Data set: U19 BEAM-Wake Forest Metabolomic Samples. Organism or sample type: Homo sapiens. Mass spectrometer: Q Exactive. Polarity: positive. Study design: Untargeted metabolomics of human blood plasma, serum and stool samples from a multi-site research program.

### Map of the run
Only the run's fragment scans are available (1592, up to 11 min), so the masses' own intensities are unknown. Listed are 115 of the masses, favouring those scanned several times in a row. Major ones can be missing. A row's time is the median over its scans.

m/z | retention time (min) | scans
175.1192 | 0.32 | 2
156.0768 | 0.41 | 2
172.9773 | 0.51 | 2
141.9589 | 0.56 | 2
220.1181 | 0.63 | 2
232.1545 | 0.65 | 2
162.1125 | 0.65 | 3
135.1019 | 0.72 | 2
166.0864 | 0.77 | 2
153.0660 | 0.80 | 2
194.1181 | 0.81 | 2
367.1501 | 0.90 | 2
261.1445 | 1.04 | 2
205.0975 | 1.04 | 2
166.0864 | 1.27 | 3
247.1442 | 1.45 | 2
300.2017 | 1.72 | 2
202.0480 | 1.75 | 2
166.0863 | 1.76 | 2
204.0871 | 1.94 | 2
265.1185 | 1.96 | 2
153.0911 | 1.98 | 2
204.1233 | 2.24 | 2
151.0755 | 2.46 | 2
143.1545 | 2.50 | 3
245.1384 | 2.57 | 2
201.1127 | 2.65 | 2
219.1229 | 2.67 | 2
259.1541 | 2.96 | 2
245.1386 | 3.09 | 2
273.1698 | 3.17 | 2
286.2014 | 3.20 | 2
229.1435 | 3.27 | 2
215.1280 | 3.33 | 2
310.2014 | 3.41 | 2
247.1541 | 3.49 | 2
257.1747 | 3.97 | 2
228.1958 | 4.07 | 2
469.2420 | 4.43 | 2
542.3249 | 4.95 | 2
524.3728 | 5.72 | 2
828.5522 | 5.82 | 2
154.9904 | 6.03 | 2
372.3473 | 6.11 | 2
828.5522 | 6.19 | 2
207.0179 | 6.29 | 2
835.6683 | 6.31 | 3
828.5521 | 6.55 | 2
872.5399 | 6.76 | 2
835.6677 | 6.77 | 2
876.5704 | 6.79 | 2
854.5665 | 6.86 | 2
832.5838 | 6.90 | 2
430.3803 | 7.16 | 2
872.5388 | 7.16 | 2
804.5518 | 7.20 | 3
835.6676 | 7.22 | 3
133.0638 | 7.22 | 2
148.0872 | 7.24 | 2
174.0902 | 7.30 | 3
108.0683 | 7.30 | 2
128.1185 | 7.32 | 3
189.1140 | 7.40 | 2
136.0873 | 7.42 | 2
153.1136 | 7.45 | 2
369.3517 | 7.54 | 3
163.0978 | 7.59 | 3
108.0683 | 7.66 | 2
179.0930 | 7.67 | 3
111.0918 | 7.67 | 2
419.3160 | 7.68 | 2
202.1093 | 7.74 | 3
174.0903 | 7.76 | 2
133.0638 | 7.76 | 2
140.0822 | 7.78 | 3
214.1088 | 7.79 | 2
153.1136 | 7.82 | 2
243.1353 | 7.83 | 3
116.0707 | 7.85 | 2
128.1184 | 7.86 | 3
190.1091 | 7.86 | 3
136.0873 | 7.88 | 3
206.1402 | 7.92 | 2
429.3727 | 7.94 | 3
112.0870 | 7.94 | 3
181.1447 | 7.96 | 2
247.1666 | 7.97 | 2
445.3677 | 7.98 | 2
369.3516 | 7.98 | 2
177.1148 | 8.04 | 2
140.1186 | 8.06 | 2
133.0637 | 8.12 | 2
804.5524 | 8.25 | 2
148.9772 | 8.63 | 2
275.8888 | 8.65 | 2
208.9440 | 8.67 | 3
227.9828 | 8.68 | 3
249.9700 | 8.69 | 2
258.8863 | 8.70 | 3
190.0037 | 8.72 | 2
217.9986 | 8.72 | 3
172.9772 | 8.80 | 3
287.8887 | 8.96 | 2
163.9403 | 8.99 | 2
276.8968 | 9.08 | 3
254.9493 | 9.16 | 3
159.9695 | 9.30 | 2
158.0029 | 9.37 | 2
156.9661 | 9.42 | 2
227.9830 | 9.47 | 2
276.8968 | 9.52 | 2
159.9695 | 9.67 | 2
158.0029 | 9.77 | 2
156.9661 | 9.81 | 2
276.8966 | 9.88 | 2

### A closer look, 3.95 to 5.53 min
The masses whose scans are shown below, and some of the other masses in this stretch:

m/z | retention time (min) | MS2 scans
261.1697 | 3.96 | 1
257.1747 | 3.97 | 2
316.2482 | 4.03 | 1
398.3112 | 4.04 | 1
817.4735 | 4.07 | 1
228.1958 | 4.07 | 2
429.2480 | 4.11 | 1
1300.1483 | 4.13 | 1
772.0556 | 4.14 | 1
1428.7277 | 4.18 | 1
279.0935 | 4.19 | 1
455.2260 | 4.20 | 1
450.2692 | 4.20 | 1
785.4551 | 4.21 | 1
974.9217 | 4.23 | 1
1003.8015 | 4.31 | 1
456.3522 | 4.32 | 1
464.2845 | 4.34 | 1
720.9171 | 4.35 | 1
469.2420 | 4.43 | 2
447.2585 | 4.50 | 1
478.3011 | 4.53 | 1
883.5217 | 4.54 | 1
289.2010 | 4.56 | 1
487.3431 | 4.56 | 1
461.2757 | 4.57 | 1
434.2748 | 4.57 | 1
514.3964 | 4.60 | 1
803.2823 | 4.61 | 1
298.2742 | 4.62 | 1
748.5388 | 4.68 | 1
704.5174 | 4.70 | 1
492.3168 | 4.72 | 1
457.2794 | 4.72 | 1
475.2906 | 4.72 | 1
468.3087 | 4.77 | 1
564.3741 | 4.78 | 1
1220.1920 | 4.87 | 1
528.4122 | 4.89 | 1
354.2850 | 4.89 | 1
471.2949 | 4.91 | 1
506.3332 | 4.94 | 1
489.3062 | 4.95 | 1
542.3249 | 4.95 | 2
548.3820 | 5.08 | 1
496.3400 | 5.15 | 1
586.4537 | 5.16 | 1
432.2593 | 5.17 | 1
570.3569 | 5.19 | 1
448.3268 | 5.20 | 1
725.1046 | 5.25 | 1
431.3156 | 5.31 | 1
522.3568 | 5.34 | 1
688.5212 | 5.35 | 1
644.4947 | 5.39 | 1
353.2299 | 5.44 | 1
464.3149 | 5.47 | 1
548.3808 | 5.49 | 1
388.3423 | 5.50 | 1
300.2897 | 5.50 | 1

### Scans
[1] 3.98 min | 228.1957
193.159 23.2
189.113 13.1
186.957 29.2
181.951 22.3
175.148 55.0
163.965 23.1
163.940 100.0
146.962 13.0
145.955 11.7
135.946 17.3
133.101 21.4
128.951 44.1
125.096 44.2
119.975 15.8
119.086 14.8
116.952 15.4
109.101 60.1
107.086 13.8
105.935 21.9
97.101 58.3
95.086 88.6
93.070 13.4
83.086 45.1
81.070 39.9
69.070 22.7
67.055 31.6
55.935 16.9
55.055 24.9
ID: Ion formula C13H26NO2+; adduct and structure open. Confidence 1.00.
Peak assignments: 193.159 C13H21O+ (H2O + NH3 lost); 175.148 C13H19+ (2 H2O + NH3 lost); 133.101 C10H13+; 125.096 C8H13O+; 119.086 C9H11+; 109.101 C8H13+; 107.086 C8H11+; 97.101 C7H13+; 95.086 C7H11+; 93.070 C7H9+; 83.086 C6H11+; 81.070 C6H9+; 69.070 C5H9+; 67.055 C5H7+; 55.055 C4H7+

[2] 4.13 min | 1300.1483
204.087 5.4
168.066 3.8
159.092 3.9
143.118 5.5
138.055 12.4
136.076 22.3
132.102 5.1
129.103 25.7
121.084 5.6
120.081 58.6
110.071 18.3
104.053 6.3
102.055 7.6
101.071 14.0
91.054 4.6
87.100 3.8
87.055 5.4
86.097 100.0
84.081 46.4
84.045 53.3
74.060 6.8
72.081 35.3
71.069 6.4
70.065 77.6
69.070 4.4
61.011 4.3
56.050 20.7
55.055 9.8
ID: By mass alone: 143.118 C7H15N2O+, 138.055 C7H8NO2+, 136.076 C8H10NO+, 132.102 C6H14NO2+, 129.103 C6H13N2O+, 120.081 C8H10N+, 110.071 C5H8N3+, 102.055 C4H8NO2+, 101.071 C4H9N2O+, 87.055 C3H7N2O+, 86.097 C5H12N+, 84.081 C5H10N+, 84.045 C4H6NO+, 74.060 C3H8NO+, 72.081 C4H10N+, 70.065 C4H8N+, 56.050 C3H6N+, 55.055 C4H7+. Often a marker: 136.076 (tyrosine immonium), 120.081 (phenylalanine immonium), 110.071 (histidine immonium); isomers are possible. No confident formula. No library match.

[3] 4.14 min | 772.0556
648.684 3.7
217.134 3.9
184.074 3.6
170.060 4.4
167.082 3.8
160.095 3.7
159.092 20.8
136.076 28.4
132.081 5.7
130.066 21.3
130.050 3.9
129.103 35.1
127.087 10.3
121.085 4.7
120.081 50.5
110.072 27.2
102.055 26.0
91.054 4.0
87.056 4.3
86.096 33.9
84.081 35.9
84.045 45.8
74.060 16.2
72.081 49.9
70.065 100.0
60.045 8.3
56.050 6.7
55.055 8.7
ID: By mass alone: 159.092 C10H11N2+, 136.076 C8H10NO+, 130.066 C9H8N+, 129.103 C6H13N2O+, 127.087 C6H11N2O+, 120.081 C8H10N+, 110.072 C5H8N3+, 102.055 C4H8NO2+, 86.096 C5H12N+, 84.081 C5H10N+, 84.045 C4H6NO+, 74.060 C3H8NO+, 72.081 C4H10N+, 70.065 C4H8N+, 60.045 C2H6NO+. Often a marker: 159.092 (tryptophan immonium), 136.076 (tyrosine immonium), 130.066 (indole methylene); isomers are possible. No confident formula. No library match.

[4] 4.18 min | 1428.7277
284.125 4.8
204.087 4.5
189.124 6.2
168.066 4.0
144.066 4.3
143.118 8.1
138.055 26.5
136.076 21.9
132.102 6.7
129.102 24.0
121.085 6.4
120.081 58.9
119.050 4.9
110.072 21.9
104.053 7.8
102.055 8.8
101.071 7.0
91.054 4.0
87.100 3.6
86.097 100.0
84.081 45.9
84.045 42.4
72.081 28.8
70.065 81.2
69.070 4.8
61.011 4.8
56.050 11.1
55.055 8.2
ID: By mass alone: 143.118 C7H15N2O+, 138.055 C7H8NO2+, 136.076 C8H10NO+, 132.102 C6H14NO2+, 129.102 C6H13N2O+, 120.081 C8H10N+, 110.072 C5H8N3+, 102.055 C4H8NO2+, 101.071 C4H9N2O+, 86.097 C5H12N+, 84.081 C5H10N+, 84.045 C4H6NO+, 72.081 C4H10N+, 70.065 C4H8N+, 56.050 C3H6N+. Often a marker: 136.076 (tyrosine immonium), 120.081 (phenylalanine immonium), 110.072 (histidine immonium); isomers are possible. No confident formula. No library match.

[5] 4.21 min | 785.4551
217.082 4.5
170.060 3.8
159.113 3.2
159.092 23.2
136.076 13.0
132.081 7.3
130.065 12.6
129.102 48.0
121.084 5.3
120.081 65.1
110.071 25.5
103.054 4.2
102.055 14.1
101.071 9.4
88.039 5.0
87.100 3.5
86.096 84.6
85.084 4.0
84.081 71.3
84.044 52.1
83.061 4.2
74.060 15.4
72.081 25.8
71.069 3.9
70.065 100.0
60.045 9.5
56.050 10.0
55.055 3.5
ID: By mass alone: 159.092 C10H11N2+, 136.076 C8H10NO+, 132.081 C9H10N+, 130.065 C9H8N+, 129.102 C6H13N2O+, 120.081 C8H10N+, 110.071 C5H8N3+, 102.055 C4H8NO2+, 101.071 C4H9N2O+, 88.039 C3H6NO2+, 86.096 C5H12N+, 84.081 C5H10N+, 84.044 C4H6NO+, 74.060 C3H8NO+, 72.081 C4H10N+, 70.065 C4H8N+, 60.045 C2H6NO+, 56.050 C3H6N+. Often a marker: 159.092 (tryptophan immonium), 120.081 (phenylalanine immonium), 110.071 (histidine immonium); isomers are possible. No confident formula. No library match.

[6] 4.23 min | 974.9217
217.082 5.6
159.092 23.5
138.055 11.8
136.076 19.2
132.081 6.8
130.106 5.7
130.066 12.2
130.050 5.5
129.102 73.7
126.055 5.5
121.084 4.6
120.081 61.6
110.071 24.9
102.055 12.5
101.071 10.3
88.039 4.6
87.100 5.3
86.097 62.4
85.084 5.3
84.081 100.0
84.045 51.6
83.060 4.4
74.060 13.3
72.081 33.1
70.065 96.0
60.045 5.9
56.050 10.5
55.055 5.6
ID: By mass alone: 159.092 C10H11N2+, 138.055 C7H8NO2+, 136.076 C8H10NO+, 132.081 C9H10N+, 130.066 C9H8N+, 130.050 C5H8NO3+, 129.102 C6H13N2O+, 126.055 C6H8NO2+, 120.081 C8H10N+, 110.071 C5H8N3+, 102.055 C4H8NO2+, 101.071 C4H9N2O+, 86.097 C5H12N+, 84.081 C5H10N+, 84.045 C4H6NO+, 74.060 C3H8NO+, 72.081 C4H10N+, 70.065 C4H8N+, 60.045 C2H6NO+, 56.050 C3H6N+, 55.055 C4H7+. Often a marker: 159.092 (tryptophan immonium), 136.076 (tyrosine immonium), 120.081 (phenylalanine immonium); isomers are possible. No confident formula. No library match.

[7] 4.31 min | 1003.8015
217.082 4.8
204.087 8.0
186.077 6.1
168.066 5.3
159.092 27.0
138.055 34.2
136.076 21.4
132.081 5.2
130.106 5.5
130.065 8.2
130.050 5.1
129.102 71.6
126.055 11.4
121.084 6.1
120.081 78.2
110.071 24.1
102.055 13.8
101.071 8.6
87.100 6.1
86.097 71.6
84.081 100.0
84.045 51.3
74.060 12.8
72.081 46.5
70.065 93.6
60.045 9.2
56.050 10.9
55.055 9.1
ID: By mass alone: 168.066 C8H10NO3+, 159.092 C10H11N2+, 138.055 C7H8NO2+, 136.076 C8H10NO+, 132.081 C9H10N+, 130.065 C9H8N+, 130.050 C5H8NO3+, 129.102 C6H13N2O+, 126.055 C6H8NO2+, 120.081 C8H10N+, 110.071 C5H8N3+, 102.055 C4H8NO2+, 101.071 C4H9N2O+, 86.097 C5H12N+, 84.081 C5H10N+, 84.045 C4H6NO+, 74.060 C3H8NO+, 72.081 C4H10N+, 70.065 C4H8N+, 60.045 C2H6NO+, 56.050 C3H6N+, 55.055 C4H7+. Often a marker: 159.092 (tryptophan immonium), 136.076 (tyrosine immonium), 120.081 (phenylalanine immonium); isomers are possible. No confident formula. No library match.

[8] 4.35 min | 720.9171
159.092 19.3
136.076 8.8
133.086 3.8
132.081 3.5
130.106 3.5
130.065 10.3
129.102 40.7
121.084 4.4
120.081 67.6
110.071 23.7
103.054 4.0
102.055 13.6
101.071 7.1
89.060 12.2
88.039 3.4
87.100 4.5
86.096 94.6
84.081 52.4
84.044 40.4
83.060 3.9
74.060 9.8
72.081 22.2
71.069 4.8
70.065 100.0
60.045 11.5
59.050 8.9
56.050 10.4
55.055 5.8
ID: By mass alone: 159.092 C10H11N2+, 136.076 C8H10NO+, 130.065 C9H8N+, 129.102 C6H13N2O+, 120.081 C8H10N+, 110.071 C5H8N3+, 102.055 C4H8NO2+, 101.071 C4H9N2O+, 89.060 C4H9O2+, 86.096 C5H12N+, 84.081 C5H10N+, 84.044 C4H6NO+, 74.060 C3H8NO+, 72.081 C4H10N+, 70.065 C4H8N+, 60.045 C2H6NO+, 59.050 C3H7O+, 56.050 C3H6N+, 55.055 C4H7+. Often a marker: 159.092 (tryptophan immonium), 120.081 (phenylalanine immonium), 110.071 (histidine immonium); isomers are possible. No confident formula. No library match.

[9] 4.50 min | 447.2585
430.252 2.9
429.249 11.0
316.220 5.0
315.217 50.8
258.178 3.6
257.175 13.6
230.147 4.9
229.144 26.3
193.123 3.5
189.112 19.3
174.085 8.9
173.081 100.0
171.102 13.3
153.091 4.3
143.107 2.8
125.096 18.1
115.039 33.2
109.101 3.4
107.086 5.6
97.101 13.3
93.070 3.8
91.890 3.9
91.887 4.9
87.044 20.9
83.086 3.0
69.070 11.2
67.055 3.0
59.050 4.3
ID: C22H39O9+; most likely C22H38O9 as [M+H]+. No structure assigned. Confidence 0.94.
Peak assignments: 429.249 C22H37O8+ (H2O lost); 315.217 C17H31O5+; 257.175 C14H25O4+; 229.144 C12H21O4+; 189.112 C9H17O4+; 173.081 C8H13O4+; 171.102 C9H15O3+; 153.091 C9H13O2+; 125.096 C8H13O+; 115.039 C5H7O3+; 107.086 C8H11+; 97.101 C7H13+; 87.044 C4H7O2+; 69.070 C5H9+; 59.050 C3H7O+

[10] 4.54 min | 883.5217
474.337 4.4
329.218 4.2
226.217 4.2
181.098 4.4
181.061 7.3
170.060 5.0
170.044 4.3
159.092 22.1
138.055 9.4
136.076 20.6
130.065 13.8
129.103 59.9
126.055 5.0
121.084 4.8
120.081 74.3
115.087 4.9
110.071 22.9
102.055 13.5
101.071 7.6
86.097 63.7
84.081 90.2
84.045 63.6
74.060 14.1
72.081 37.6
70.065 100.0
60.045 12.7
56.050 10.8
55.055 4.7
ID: By mass alone: 159.092 C10H11N2+, 138.055 C7H8NO2+, 136.076 C8H10NO+, 130.065 C9H8N+, 129.103 C6H13N2O+, 126.055 C6H8NO2+, 120.081 C8H10N+, 110.071 C5H8N3+, 102.055 C4H8NO2+, 101.071 C4H9N2O+, 86.097 C5H12N+, 84.081 C5H10N+, 84.045 C4H6NO+, 74.060 C3H8NO+, 72.081 C4H10N+, 70.065 C4H8N+, 60.045 C2H6NO+, 56.050 C3H6N+. Often a marker: 159.092 (tryptophan immonium), 136.076 (tyrosine immonium), 120.081 (phenylalanine immonium); isomers are possible. No confident formula. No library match.

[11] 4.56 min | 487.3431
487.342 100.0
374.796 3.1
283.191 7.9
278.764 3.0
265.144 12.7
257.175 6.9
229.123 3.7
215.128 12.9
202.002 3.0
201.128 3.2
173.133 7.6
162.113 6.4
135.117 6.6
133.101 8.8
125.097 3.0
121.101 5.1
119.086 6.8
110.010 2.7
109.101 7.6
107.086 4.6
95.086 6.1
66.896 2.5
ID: C30H47O5+; most likely C30H46O5 as [M+H]+. No structure assigned. Confidence 0.88. Likely class: Prenol lipids. This scan alone may not settle the call.
Ranked candidates for C30H46O5 [M+H]+: 0.04 CC1(C(=O)O)CCC2(C)CCC3(C)C(=CC(=O)C4C5(C)CC(O)C(O)C(C)(C)C5CCC43C)C2C1; 0.04 24-Hydroxyglycyrrhetic acid, CC1(C(=O)O)CCC2(C)CCC3(C)C(=CC(=O)C4C5(C)CCC(O)C(C)(CO)C5CCC43C)C2C1; 0.03 CC1(C)CCC2(C(=O)O)C(O)CC3(C)C(C(=O)C=C4C5(C)CCC(O)C(C)(C)C5CCC43C)C2C1; 0.89 other
Peak assignments: 487.342 precursor; 283.191 C16H27O4+; 265.144 C15H21O4+; 257.175 C14H25O4+; 229.123 C15H17O2+; 215.128 C11H19O4+; 201.128 C14H17O+; 173.133 C13H17+; 135.117 C10H15+; 133.101 C10H13+; 125.097 C8H13O+; 121.101 C9H13+; 119.086 C9H11+; 109.101 C8H13+; 107.086 C8H11+; 95.086 C7H11+

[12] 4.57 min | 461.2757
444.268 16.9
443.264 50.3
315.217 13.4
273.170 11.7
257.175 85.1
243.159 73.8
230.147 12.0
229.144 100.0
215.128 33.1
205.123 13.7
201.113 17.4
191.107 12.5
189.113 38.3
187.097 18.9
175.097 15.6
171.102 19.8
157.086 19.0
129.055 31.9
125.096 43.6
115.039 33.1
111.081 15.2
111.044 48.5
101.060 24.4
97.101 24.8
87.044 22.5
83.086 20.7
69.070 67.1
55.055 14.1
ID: Best ion formula, uncertain: C23H41O9+. Another ion of the same compound would help confirm this. Confidence 0.81.
Peak assignments: 443.264 C23H39O8+ (H2O lost); 315.217 C17H31O5+; 273.170 C14H25O5+; 257.175 C14H25O4+; 243.159 C13H23O4+; 229.144 C12H21O4+; 215.128 C11H19O4+; 205.123 C13H17O2+; 201.113 C10H17O4+; 191.107 C12H15O2+; 189.113 C9H17O4+; 187.097 C9H15O4+; 175.097 C8H15O4+; 171.102 C9H15O3+; 157.086 C8H13O3+; 129.055 C6H9O3+; 125.096 C8H13O+; 115.039 C5H7O3+; 111.081 C7H11O+; 111.044 C6H7O2+; 101.060 C5H9O2+; 97.101 C7H13+; 87.044 C4H7O2+; 83.086 C6H11+; 69.070 C5H9+; 55.055 C4H7+

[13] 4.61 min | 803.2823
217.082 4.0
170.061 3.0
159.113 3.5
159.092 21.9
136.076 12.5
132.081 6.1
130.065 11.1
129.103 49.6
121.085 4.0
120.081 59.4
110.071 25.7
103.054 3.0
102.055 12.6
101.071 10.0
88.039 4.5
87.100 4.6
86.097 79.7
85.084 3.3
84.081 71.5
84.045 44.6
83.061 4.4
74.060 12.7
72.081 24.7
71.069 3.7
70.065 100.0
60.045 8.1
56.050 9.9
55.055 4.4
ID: By mass alone: 159.092 C10H11N2+, 136.076 C8H10NO+, 132.081 C9H10N+, 130.065 C9H8N+, 129.103 C6H13N2O+, 120.081 C8H10N+, 110.071 C5H8N3+, 102.055 C4H8NO2+, 101.071 C4H9N2O+, 86.097 C5H12N+, 84.081 C5H10N+, 84.045 C4H6NO+, 74.060 C3H8NO+, 72.081 C4H10N+, 70.065 C4H8N+, 60.045 C2H6NO+, 56.050 C3H6N+. Often a marker: 159.092 (tryptophan immonium), 120.081 (phenylalanine immonium), 110.071 (histidine immonium); isomers are possible. No confident formula. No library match.

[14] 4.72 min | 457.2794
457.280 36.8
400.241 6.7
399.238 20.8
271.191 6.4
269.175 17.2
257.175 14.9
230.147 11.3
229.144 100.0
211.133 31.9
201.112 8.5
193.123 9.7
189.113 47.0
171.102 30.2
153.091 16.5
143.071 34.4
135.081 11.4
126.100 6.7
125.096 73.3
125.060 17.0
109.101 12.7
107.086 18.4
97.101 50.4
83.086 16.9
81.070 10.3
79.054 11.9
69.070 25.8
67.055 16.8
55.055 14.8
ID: Ion formula C24H41O8+; adduct and structure open. Confidence 0.94.
Peak assignments: 457.280 precursor; 399.238 C21H35O7+ (C3H6O lost); 271.191 C15H27O4+; 269.175 C15H25O4+; 257.175 C14H25O4+; 229.144 C12H21O4+; 211.133 C12H19O3+; 201.112 C10H17O4+; 193.123 C12H17O2+; 189.113 C9H17O4+; 171.102 C9H15O3+; 153.091 C9H13O2+; 143.071 C7H11O3+; 135.081 C9H11O+; 125.096 C8H13O+; 125.060 C7H9O2+; 109.101 C8H13+; 107.086 C8H11+; 97.101 C7H13+; 83.086 C6H11+; 81.070 C6H9+; 79.054 C6H7+; 69.070 C5H9+; 67.055 C5H7+; 55.055 C4H7+

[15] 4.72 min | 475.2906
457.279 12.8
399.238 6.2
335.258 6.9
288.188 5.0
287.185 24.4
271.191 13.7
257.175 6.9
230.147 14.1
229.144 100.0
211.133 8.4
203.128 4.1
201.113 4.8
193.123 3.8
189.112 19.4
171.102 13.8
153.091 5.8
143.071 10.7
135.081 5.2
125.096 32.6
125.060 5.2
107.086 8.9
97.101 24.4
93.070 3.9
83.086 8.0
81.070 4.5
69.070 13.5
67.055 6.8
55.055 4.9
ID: C24H43O9+; most likely C24H42O9 as [M+H]+. No structure assigned. Confidence 0.90.
Peak assignments: 457.279 C24H41O8+ (H2O lost); 399.238 C21H35O7+ (C3H8O2 lost); 335.258 C21H35O3+; 287.185 C15H27O5+; 271.191 C15H27O4+; 257.175 C14H25O4+; 229.144 C12H21O4+; 211.133 C12H19O3+; 203.128 C10H19O4+; 201.113 C10H17O4+; 189.112 C9H17O4+; 171.102 C9H15O3+; 153.091 C9H13O2+; 143.071 C7H11O3+; 135.081 C9H11O+; 125.096 C8H13O+; 125.060 C7H9O2+; 107.086 C8H11+; 97.101 C7H13+; 83.086 C6H11+; 81.070 C6H9+; 69.070 C5H9+; 67.055 C5H7+; 55.055 C4H7+

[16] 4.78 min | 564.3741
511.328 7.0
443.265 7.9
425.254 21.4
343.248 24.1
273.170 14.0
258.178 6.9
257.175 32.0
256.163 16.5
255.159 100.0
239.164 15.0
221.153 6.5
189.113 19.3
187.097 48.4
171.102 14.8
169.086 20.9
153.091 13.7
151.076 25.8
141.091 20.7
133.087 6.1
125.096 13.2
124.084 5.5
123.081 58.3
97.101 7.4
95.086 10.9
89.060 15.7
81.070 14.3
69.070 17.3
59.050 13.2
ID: C28H54NO10+; most likely C28H50O10 as [M+NH4]+. No structure assigned. Confidence 0.89.
Peak assignments: 511.328 C28H47O8+ (2 H2O + NH3 lost); 343.248 C19H35O5+; 273.170 C14H25O5+; 257.175 C14H25O4+; 255.159 C14H23O4+; 239.164 C14H23O3+; 221.153 C14H21O2+; 189.113 C9H17O4+; 187.097 C9H15O4+; 171.102 C9H15O3+; 169.086 C9H13O3+; 153.091 C9H13O2+; 151.076 C9H11O2+; 141.091 C8H13O2+; 133.087 C6H13O3+; 125.096 C8H13O+; 123.081 C8H11O+; 97.101 C7H13+; 95.086 C7H11+; 89.060 C4H9O2+; 81.070 C6H9+; 69.070 C5H9+; 59.050 C3H7O+

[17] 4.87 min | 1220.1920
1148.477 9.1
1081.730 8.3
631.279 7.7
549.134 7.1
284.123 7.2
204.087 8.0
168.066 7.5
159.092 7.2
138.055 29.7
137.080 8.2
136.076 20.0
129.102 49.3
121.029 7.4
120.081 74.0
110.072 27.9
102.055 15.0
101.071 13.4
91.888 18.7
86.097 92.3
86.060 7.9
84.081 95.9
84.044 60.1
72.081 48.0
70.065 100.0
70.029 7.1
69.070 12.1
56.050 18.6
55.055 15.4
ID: By mass alone: 168.066 C8H10NO3+, 159.092 C10H11N2+, 138.055 C7H8NO2+, 136.076 C8H10NO+, 129.102 C6H13N2O+, 120.081 C8H10N+, 110.072 C5H8N3+, 102.055 C4H8NO2+, 101.071 C4H9N2O+, 86.097 C5H12N+, 86.060 C4H8NO+, 84.081 C5H10N+, 84.044 C4H6NO+, 72.081 C4H10N+, 70.065 C4H8N+, 70.029 C3H4NO+, 69.070 C5H9+, 56.050 C3H6N+, 55.055 C4H7+. Often a marker: 136.076 (tyrosine immonium), 120.081 (phenylalanine immonium), 110.072 (histidine immonium); isomers are possible. No confident formula. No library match.

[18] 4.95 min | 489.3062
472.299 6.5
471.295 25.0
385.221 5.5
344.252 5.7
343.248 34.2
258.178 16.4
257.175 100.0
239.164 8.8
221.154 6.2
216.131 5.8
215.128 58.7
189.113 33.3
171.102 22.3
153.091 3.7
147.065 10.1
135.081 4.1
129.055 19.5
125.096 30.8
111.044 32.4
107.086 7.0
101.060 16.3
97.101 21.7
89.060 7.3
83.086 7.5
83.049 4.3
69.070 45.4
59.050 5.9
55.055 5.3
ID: C25H45O9+; most likely C25H44O9 as [M+H]+. No structure assigned. Confidence 0.92.
Peak assignments: 471.295 C25H43O8+ (H2O lost); 343.248 C19H35O5+; 257.175 C14H25O4+; 239.164 C14H23O3+; 221.154 C14H21O2+; 215.128 C11H19O4+; 189.113 C9H17O4+; 171.102 C9H15O3+; 147.065 C6H11O4+; 135.081 C9H11O+; 129.055 C6H9O3+; 125.096 C8H13O+; 111.044 C6H7O2+; 107.086 C8H11+; 101.060 C5H9O2+; 97.101 C7H13+; 89.060 C4H9O2+; 83.086 C6H11+; 83.049 C5H7O+; 69.070 C5H9+; 59.050 C3H7O+; 55.055 C4H7+

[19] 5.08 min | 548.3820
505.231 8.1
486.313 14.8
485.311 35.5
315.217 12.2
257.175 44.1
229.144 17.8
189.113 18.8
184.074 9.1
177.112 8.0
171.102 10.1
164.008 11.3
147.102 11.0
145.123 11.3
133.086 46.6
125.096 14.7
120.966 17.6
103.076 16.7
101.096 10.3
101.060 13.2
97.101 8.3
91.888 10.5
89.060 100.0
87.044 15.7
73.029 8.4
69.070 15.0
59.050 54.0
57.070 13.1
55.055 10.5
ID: By mass alone: 171.102 C9H15O3+, 147.102 C7H15O3+, 145.123 C8H17O2+, 133.086 C6H13O3+, 125.096 C8H13O+, 103.076 C5H11O2+, 101.096 C6H13O+, 101.060 C5H9O2+, 97.101 C7H13+, 89.060 C4H9O2+, 87.044 C4H7O2+, 73.029 C3H5O2+, 69.070 C5H9+, 59.050 C3H7O+, 57.070 C4H9+, 55.055 C4H7+. Often a marker: 133.086 (polyethylene glycol unit), 89.060 (polyethylene glycol unit); isomers are possible. No confident formula. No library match.

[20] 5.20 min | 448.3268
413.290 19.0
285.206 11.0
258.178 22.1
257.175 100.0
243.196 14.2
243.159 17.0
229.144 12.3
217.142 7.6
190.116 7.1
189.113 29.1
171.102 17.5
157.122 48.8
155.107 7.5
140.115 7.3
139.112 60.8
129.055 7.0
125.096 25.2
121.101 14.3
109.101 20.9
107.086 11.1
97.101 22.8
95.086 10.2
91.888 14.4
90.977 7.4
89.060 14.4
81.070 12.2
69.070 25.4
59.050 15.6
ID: Best ion formula, uncertain: C23H46NO7+. Confidence 0.62.
Peak assignments: 413.290 C23H41O6+ (H2O + NH3 lost); 285.206 C16H29O4+; 257.175 C14H25O4+; 243.196 C14H27O3+; 243.159 C13H23O4+; 229.144 C12H21O4+; 189.113 C9H17O4+; 171.102 C9H15O3+; 157.122 C9H17O2+; 155.107 C9H15O2+; 139.112 C9H15O+; 129.055 C6H9O3+; 125.096 C8H13O+; 121.101 C9H13+; 109.101 C8H13+; 107.086 C8H11+; 97.101 C7H13+; 95.086 C7H11+; 89.060 C4H9O2+; 81.070 C6H9+; 69.070 C5H9+; 59.050 C3H7O+

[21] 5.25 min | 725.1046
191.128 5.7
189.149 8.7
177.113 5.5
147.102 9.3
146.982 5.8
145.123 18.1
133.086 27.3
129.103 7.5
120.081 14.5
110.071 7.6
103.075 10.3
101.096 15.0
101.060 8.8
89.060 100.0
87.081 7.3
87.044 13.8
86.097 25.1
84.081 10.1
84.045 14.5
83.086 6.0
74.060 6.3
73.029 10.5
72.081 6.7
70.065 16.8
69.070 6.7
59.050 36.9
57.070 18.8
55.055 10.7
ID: By mass alone: 147.102 C7H15O3+, 145.123 C8H17O2+, 133.086 C6H13O3+, 129.103 C6H13N2O+, 120.081 C8H10N+, 110.071 C5H8N3+, 103.075 C5H11O2+, 101.096 C6H13O+, 101.060 C5H9O2+, 89.060 C4H9O2+, 87.081 C5H11O+, 87.044 C4H7O2+, 86.097 C5H12N+, 84.081 C5H10N+, 84.045 C4H6NO+, 83.086 C6H11+, 74.060 C3H8NO+, 73.029 C3H5O2+, 72.081 C4H10N+, 70.065 C4H8N+, 69.070 C5H9+, 59.050 C3H7O+, 57.070 C4H9+, 55.055 C4H7+. Often a marker: 133.086 (polyethylene glycol unit), 89.060 (polyethylene glycol unit), 86.097 (leucine or isoleucine immonium); isomers are possible. No confident formula. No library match.

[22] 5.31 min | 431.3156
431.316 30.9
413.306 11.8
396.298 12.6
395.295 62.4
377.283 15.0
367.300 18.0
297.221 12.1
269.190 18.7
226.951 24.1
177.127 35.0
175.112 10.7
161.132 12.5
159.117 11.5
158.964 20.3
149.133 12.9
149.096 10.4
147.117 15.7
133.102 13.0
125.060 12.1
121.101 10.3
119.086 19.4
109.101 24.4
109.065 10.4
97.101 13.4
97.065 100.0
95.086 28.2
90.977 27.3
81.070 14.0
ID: Ion formula C27H43O4+; adduct and structure open. Confidence 1.00. Likely class: Steroids and steroid derivatives.
Peak assignments: 431.316 precursor; 413.306 C27H41O3+ (H2O lost); 395.295 C27H39O2+ (2 H2O lost); 377.283 C27H37O+ (3 H2O lost); 367.300 C26H39O+ (CH2O2 + H2O lost); 297.221 C21H29O+; 269.190 C19H25O+; 177.127 C12H17O+; 175.112 C12H15O+; 161.132 C12H17+; 159.117 C12H15+; 149.133 C11H17+; 149.096 C10H13O+; 147.117 C11H15+; 133.102 C10H13+; 125.060 C7H9O2+; 121.101 C9H13+; 119.086 C9H11+; 109.101 C8H13+; 109.065 C7H9O+; 97.101 C7H13+; 97.065 C6H9O+; 95.086 C7H11+; 81.070 C6H9+

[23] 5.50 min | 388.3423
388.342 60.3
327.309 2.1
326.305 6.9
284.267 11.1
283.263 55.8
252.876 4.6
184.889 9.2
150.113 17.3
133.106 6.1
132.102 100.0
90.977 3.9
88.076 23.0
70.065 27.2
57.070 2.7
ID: [M+H]+ of C22H45NO4; a weak lead is 2-[bis(2-hydroxyethyl)amino]ethyl hexadecanoate, CCCCCCCCCCCCCCCC(=O)OCCN(CCO)CCO or something close to it. Confidence 0.68. Likely class: Fatty Acyls.
Peak assignments: 388.342 precursor; 326.305 C20H40NO2+ (C2H6O2 lost); 283.263 C18H35O2+; 150.113 C6H16NO3+; 132.102 C6H14NO2+; 88.076 C4H10NO+; 70.065 C4H8N+

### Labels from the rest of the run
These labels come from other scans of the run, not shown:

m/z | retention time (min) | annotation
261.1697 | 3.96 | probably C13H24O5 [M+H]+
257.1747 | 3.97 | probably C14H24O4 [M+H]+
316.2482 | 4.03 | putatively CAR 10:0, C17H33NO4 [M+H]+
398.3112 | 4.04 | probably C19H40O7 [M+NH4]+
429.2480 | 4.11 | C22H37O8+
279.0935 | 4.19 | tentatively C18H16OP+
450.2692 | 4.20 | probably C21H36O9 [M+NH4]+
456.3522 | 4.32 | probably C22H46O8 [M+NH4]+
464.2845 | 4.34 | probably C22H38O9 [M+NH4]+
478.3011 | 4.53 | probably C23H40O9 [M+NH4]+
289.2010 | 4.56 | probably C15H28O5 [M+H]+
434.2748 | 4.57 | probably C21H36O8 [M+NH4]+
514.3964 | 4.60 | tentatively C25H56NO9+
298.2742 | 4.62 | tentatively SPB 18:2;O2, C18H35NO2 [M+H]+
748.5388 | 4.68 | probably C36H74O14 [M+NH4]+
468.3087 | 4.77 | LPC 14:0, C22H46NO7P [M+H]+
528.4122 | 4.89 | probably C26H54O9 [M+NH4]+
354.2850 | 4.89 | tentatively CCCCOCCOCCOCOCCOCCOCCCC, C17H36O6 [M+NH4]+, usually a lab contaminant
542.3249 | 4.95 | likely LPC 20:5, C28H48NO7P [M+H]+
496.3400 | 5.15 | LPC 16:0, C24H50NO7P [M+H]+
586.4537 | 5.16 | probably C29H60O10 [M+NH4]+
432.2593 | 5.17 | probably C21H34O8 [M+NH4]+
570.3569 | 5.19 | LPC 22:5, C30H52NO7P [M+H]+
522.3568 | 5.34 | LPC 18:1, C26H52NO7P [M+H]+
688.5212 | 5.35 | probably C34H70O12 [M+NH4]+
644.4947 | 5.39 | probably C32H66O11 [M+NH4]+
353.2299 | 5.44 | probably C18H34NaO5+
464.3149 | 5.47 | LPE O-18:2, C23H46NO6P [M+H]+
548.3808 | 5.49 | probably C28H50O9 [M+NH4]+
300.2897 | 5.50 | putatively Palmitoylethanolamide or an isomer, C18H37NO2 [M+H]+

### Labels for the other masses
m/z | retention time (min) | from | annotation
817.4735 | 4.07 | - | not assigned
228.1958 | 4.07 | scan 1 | C13H26NO2+
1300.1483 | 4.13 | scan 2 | not assigned
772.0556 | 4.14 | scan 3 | not assigned
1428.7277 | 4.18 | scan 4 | not assigned
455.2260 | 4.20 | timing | probably [M+Na]+ of the molecule that gives 450.2692 (C21H36O9)
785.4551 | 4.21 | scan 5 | not assigned
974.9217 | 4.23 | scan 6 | not assigned
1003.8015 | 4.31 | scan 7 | not assigned
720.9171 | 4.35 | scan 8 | not assigned
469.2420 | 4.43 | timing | probably [M+Na]+ of the molecule that gives 447.2585 (C22H38O9)
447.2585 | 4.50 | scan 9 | probably C22H38O9 [M+H]+
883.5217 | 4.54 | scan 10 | not assigned
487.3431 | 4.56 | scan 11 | probably C30H46O5 [M+H]+
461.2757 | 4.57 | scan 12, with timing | probably [M+H]+ of the molecule that gives 478.3011 (C23H40O9)
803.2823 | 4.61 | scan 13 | not assigned
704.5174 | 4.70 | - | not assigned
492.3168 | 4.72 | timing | probably [M+NH4]+ of the molecule that gives 475.2906 (C24H42O9)
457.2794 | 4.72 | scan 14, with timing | probably [M+H-H2O]+ of the molecule that gives 475.2906 (C24H42O9)
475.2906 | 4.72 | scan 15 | probably C24H42O9 [M+H]+
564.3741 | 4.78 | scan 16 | probably C28H50O10 [M+NH4]+
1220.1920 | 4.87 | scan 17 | not assigned
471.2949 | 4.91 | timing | probably [M+H-H2O]+ of the molecule that gives 489.3062 (C25H44O9)
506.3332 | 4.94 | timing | probably [M+NH4]+ of the molecule that gives 489.3062 (C25H44O9)
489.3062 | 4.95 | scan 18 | probably C25H44O9 [M+H]+
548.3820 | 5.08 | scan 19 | not assigned
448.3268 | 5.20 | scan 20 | tentatively C23H46NO7+
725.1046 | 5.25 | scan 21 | not assigned
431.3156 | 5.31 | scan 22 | C27H43O4+
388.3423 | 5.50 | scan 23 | tentatively 2-[bis(2-hydroxyethyl)amino]ethyl hexadecanoate or an isomer, C22H45NO4 [M+H]+, usually a lab contaminant

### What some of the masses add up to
- At 4.20 min, 2 masses probably come from one molecule, C21H36O9: 450.2692 [M+NH4]+ and 455.2260 [M+Na]+.
- At 4.50 min, 2 masses probably come from one molecule, C22H38O9: 447.2585 [M+H]+ and 469.2420 [M+Na]+.
- At 4.53 min, 2 masses probably come from one molecule, C23H40O9: 478.3011 [M+NH4]+ and 461.2757 [M+H]+.
- At 4.72 min, 3 masses probably come from one molecule, C24H42O9: 475.2906 [M+H]+, 492.3168 [M+NH4]+ and 457.2794 [M+H-H2O]+.
- At 4.95 min, 3 masses probably come from one molecule, C25H44O9: 489.3062 [M+H]+, 506.3332 [M+NH4]+ and 471.2949 [M+H-H2O]+.